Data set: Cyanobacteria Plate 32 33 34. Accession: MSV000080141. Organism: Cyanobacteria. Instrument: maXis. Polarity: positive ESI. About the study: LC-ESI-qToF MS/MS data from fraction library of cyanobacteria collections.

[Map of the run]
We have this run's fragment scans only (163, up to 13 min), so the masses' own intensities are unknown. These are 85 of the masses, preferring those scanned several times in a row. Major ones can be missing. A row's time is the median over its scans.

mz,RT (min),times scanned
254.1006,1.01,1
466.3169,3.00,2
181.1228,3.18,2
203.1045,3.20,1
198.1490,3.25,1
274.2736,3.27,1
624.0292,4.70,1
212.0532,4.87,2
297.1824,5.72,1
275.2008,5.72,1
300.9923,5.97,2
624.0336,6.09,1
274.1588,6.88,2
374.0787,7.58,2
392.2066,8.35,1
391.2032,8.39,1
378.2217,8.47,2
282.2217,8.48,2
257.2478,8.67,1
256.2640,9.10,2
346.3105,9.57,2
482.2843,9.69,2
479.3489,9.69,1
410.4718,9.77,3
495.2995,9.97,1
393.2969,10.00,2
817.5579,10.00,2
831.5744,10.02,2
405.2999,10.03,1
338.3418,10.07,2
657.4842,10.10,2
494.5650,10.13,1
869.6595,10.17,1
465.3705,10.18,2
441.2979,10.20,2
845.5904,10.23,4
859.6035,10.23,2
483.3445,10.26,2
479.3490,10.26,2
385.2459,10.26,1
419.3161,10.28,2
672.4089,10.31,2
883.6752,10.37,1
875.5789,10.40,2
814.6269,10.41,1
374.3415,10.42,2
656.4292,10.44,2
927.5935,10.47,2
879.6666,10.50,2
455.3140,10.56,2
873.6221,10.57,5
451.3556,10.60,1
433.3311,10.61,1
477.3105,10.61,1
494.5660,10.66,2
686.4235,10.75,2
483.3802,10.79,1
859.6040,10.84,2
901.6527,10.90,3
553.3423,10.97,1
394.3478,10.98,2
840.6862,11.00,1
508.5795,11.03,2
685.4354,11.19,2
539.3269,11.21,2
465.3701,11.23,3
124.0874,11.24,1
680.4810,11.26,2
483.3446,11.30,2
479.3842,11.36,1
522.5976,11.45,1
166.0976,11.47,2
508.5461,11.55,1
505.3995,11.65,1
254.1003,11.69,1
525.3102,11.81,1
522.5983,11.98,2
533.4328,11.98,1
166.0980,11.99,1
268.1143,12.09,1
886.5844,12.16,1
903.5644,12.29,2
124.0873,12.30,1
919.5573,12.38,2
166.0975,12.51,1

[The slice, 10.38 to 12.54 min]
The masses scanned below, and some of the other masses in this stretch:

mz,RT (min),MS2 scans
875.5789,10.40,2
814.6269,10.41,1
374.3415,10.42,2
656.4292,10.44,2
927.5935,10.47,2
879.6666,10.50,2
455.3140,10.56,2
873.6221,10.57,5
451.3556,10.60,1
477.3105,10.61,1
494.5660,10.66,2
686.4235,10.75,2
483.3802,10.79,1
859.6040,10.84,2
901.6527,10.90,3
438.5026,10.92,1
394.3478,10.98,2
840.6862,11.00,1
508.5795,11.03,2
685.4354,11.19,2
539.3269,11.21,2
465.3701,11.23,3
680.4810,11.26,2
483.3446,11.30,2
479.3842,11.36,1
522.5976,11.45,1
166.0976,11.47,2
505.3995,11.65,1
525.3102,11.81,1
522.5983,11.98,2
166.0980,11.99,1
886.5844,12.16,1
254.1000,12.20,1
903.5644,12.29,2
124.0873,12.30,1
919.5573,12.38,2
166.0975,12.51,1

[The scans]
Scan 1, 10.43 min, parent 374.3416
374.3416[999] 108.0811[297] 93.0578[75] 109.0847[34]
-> Ion C25H44NO+, likely [M+H]+ of C25H43NO; structure open. Confidence 0.70.
Peak assignments: 93.0578 C6H7N+•; 108.0811 C7H10N+; 374.3416 C25H44NO+ (precursor)
Structure candidates for C25H43NO [M+H]+, most likely first: N-(4-methylphenyl)octadecanamide, CCCCCCCCCCCCCCCCCC(=O)Nc1ccc(C)cc1 (0.16); not listed (0.84)

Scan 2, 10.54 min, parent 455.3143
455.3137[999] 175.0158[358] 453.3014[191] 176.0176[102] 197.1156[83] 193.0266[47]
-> Ion C27H44NaO4+, likely [M+Na]+ of C27H44O4; structure open. This ion alone may not settle the call. Confidence 0.90.
Peak assignments: 197.1156 C9H18NaO3+; 455.3137 C27H44NaO4+ (precursor)

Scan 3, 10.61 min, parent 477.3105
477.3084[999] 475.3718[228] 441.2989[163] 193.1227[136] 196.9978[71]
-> Composition C26H47NaO4P+; not identified further. A better scan would help confirm this.

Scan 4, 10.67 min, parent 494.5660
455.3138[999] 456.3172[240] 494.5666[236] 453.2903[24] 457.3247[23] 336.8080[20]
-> Tentative composition C34H72N+. Much of the strong signal is not assigned to this ion.

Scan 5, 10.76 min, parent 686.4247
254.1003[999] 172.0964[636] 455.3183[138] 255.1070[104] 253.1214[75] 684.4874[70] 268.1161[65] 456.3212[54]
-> Tentative formulas, best first: C32H65NO12P+, score 0.13.

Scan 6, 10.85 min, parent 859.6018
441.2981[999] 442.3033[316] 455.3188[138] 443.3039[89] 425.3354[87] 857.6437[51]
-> Composition C52H84NaO8+; not identified further. Confidence 0.99. Likely class: Benzene and substituted derivatives.

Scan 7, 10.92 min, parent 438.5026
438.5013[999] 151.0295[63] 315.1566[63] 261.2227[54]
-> Tentative composition C30H64N+. A better scan would help confirm this.

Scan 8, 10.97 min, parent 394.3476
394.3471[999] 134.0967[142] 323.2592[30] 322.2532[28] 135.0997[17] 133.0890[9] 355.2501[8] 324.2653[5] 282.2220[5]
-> [M+H]+ of C28H43N, probably DODPA, CC(C)(C)CC(C)(C)c1ccc(Nc2ccc(C(C)(C)CC(C)(C)C)cc2)cc1. Confidence 0.71. Likely class: Benzene and substituted derivatives.
Peak assignments: 134.0967 C9H12N+; 322.2532 C23H32N+ (*C(C)(C)c1ccc(Nc2ccc(C(C)(C)CC(C)(C)C)cc2)cc1); 323.2592 C23H33N+•; 394.3471 C28H44N+ (precursor)
Structure candidates for C28H43N [M+H]+, most likely first: DODPA, CC(C)(C)CC(C)(C)c1ccc(Nc2ccc(C(C)(C)CC(C)(C)C)cc2)cc1 (0.71); CCCCCC(C)(C)c1ccc(Nc2ccc(C(C)(C)CCCCC)cc2)cc1 (0.12); CCC(C)(C)C(C)(C)c1ccc(Nc2ccc(C(C)(C)C(C)(C)CC)cc2)cc1 (0.04); not listed (0.13)

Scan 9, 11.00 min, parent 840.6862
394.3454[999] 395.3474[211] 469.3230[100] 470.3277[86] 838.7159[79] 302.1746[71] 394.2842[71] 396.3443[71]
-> Likely the lipid PE O-44:3 (C49H94NO7P, [M+H]+). Confidence 0.78.
Peak assignments: 396.3443 C24H46NO3+

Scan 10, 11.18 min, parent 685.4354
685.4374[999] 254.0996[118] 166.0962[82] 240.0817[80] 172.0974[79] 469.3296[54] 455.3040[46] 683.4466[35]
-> Tentative composition C42H63NaO4P+. This ion alone may not settle the call.

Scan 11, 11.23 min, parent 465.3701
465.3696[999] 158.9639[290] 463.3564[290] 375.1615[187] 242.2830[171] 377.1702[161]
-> Tentative composition C30H50NaO2+.

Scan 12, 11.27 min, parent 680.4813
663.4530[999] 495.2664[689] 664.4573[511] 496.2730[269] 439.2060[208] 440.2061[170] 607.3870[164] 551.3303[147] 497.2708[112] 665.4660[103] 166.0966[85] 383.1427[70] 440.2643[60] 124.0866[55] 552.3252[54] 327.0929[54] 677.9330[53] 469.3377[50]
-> [M+NH4]+ of C42H63O4P, probably Tris(2,4-di-tert-butylphenyl)phosphate, CC(C)(C)c1ccc(OP(=O)(Oc2ccc(C(C)(C)C)cc2C(C)(C)C)Oc2ccc(C(C)(C)C)cc2C(C)(C)C)c(C(C)(C)C)c1. Confidence 0.83. Likely class: Organic phosphoric acids and derivatives.
Peak assignments: 383.1427 C22H24O4P+; 439.2060 C26H32O4P+; 495.2664 C30H40O4P+; 496.2730 C30H41O4P+•; 551.3303 C34H48O4P+; 552.3252 C33H47NO4P+; 607.3870 C38H56O4P+ (loss of C4H11N); 663.4530 C42H64O4P+ (loss of NH3); 664.4573 C42H65O4P+•
Structure candidates for C42H63O4P [M+NH4]+, most likely first: Tris(2,4-di-tert-butylphenyl)phosphate, CC(C)(C)c1ccc(OP(=O)(Oc2ccc(C(C)(C)C)cc2C(C)(C)C)Oc2ccc(C(C)(C)C)cc2C(C)(C)C)c(C(C)(C)C)c1 (0.83); not listed (0.17)

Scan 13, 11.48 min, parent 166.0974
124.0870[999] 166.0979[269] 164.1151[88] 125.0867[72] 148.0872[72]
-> Ion C8H12N3O+, likely [M+H]+ of C8H11N3O; structure open. Confidence 0.99. Likely class: Organonitrogen compounds.
Peak assignments: 124.0870 C6H10N3+ (loss of C2H2O); 148.0872 C8H10N3+ (loss of H2O); 166.0979 C8H12N3O+ (precursor)
Structure candidates for C8H11N3O [M+H]+, most likely first: N-(4,6-dimethylpyrimidin-2-yl)acetamide, CC(=O)Nc1nc(C)cc(C)n1 (0.05); N-(2,5-dimethylpyrimidin-4-yl)acetamide, CC(=O)Nc1nc(C)ncc1C (in silico) (0.05); not listed (0.90)

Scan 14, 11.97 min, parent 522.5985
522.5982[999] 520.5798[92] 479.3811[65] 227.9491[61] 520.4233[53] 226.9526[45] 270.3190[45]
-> Composition C36H76N+; not identified further.

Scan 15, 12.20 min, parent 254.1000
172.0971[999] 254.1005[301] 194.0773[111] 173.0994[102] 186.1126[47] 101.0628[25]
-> Ion C10H17NNaO5+, likely [M+Na]+ of C10H17NO5; structure open. Confidence 0.91. Likely class: Carboxylic acids and derivatives.
Peak assignments: 172.0971 C8H14NO3+ (loss of C2H3NaO2); 186.1126 C9H16NO3+ (loss of CHNaO2); 254.1005 C10H17NNaO5+ (precursor)
Structure candidates for C10H17NO5 [M+Na]+, most likely first: 2-[acetyl(2-acetyloxyethyl)amino]ethyl acetate, CC(=O)OCCN(CCOC(C)=O)C(C)=O (0.42); (2-acetamido-3-acetyloxybutyl) acetate, CC(=O)NC(COC(C)=O)C(C)OC(C)=O (0.04); CC(=O)OCC(COC(C)=O)N(C)C(C)=O (in silico) (0.03); not listed (0.51)

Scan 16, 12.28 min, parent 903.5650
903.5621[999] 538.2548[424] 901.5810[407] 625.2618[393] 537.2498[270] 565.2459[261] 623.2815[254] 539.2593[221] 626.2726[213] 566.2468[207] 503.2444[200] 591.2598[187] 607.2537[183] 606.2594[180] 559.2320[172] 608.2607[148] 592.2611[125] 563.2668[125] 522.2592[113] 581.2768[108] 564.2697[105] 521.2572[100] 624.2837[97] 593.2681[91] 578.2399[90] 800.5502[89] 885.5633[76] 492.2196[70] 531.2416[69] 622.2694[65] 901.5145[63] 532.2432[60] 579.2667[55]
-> Ion C55H75N4O7+, likely [M+H]+ of C55H74N4O7; structure open. Confidence 0.74. Likely class: Tetrapyrroles and derivatives.
Peak assignments: 521.2572 C32H33N4O3+; 522.2592 C29H36N3O6+; 531.2416 C33H31N4O3+; 532.2432 C30H34N3O6+; 537.2498 C32H33N4O4+; 539.2593 C38H35O3+; 559.2320 C34H31N4O4+; 563.2668 C34H35N4O4+; 564.2697 C31H38N3O7+; 565.2459 C33H33N4O5+; 578.2399 C35H34N2O6+•; 581.2768 C34H37N4O5+; 591.2598 C35H35N4O5+; 593.2681 C36H37N2O6+; 606.2594 C36H36N3O6+; 607.2537 C35H35N4O6+; 608.2607 C37H38NO7+; 622.2694 C37H38N2O7+•; 625.2618 C35H37N4O7+; 626.2726 C35H38N4O7+•; 903.5621 C55H75N4O7+ (precursor)
Structure candidates for C55H74N4O7 [M+H]+, most likely first: C=Cc1c(C)c2cc3nc(c4c5nc(cc6[nH]c(cc1[nH]2)c(C)c6CC)C(C)=C5C(=O)OC4(O)C(=O)OC)C(CCC(=O)OCC=C(C)CCCC(C)CCCC(C)CCCC(C)C)C3C (0.53); CCC1=C(C)C2=NC1=CC1=C(C)C3=C(O)C(O)(C(=O)OC)C(=C4NC(=CC5=NC(=C2)C(C(C)=O)=C5C)C(C)C4CCC(=O)OCC=C(C)CCCC(C)CCCC(C)CCCC(C)C)C3=N1 (0.03); not listed (0.44)

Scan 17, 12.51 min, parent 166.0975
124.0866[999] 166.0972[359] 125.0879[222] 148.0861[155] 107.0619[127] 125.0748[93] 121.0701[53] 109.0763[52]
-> Ion C8H12N3O+, likely [M+H]+ of C8H11N3O; structure open. Confidence 0.98. Likely class: Organonitrogen compounds.
Peak assignments: 109.0763 C6H9N2+ (loss of C2H3NO); 124.0866 C6H10N3+ (loss of C2H2O); 148.0861 C8H10N3+ (loss of H2O); 166.0972 C8H12N3O+ (precursor)
Structure candidates for C8H11N3O [M+H]+, most likely first: N-(4,6-dimethylpyrimidin-2-yl)acetamide, CC(=O)Nc1nc(C)cc(C)n1 (0.05); N-(2,5-dimethylpyrimidin-4-yl)acetamide, CC(=O)Nc1nc(C)ncc1C (in silico) (0.05); not listed (0.90)

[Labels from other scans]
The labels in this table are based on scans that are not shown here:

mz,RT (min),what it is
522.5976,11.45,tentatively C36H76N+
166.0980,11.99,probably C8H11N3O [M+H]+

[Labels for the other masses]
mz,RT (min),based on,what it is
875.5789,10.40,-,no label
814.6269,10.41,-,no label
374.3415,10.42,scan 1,probably C25H43NO [M+H]+
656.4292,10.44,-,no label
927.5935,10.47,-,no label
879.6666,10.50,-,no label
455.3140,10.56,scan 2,probably C27H44O4 [M+Na]+
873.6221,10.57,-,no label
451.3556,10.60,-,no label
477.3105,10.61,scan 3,probably C26H47NaO4P+
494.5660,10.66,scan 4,tentatively C34H72N+ (the spectrum may be mixed)
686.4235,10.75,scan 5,no label
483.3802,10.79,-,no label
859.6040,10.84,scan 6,C52H84NaO8+
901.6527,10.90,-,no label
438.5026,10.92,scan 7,tentatively C30H64N+
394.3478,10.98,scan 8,"likely DODPA, C28H43N [M+H]+, usually a lab contaminant"
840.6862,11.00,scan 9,"likely PE O-44:3, C49H94NO7P [M+H]+"
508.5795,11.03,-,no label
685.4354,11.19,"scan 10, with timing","probably [M+Na]+ of the molecule that gives 680.4810 (likely Tris(2,4-di-tert-butylphenyl)phosphate), usually a lab contaminant"
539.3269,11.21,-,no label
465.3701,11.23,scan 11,tentatively C30H50NaO2+
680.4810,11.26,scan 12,"likely Tris(2,4-di-tert-butylphenyl)phosphate, C42H63O4P [M+NH4]+, usually a lab contaminant"
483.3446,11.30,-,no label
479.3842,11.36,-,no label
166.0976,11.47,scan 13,probably C8H11N3O [M+H]+
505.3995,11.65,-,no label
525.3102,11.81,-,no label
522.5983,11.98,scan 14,probably C36H76N+
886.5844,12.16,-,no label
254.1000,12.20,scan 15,probably C10H17NO5 [M+Na]+
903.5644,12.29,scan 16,probably C55H74N4O7 [M+H]+
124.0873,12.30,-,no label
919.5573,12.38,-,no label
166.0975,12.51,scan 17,probably C8H11N3O [M+H]+

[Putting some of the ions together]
- At 11.26 min, 2 masses probably come from one molecule, likely Tris(2,4-di-tert-butylphenyl)phosphate (C42H63O4P), usually a lab contaminant: 680.4810 [M+NH4]+ and 685.4354 [M+Na]+.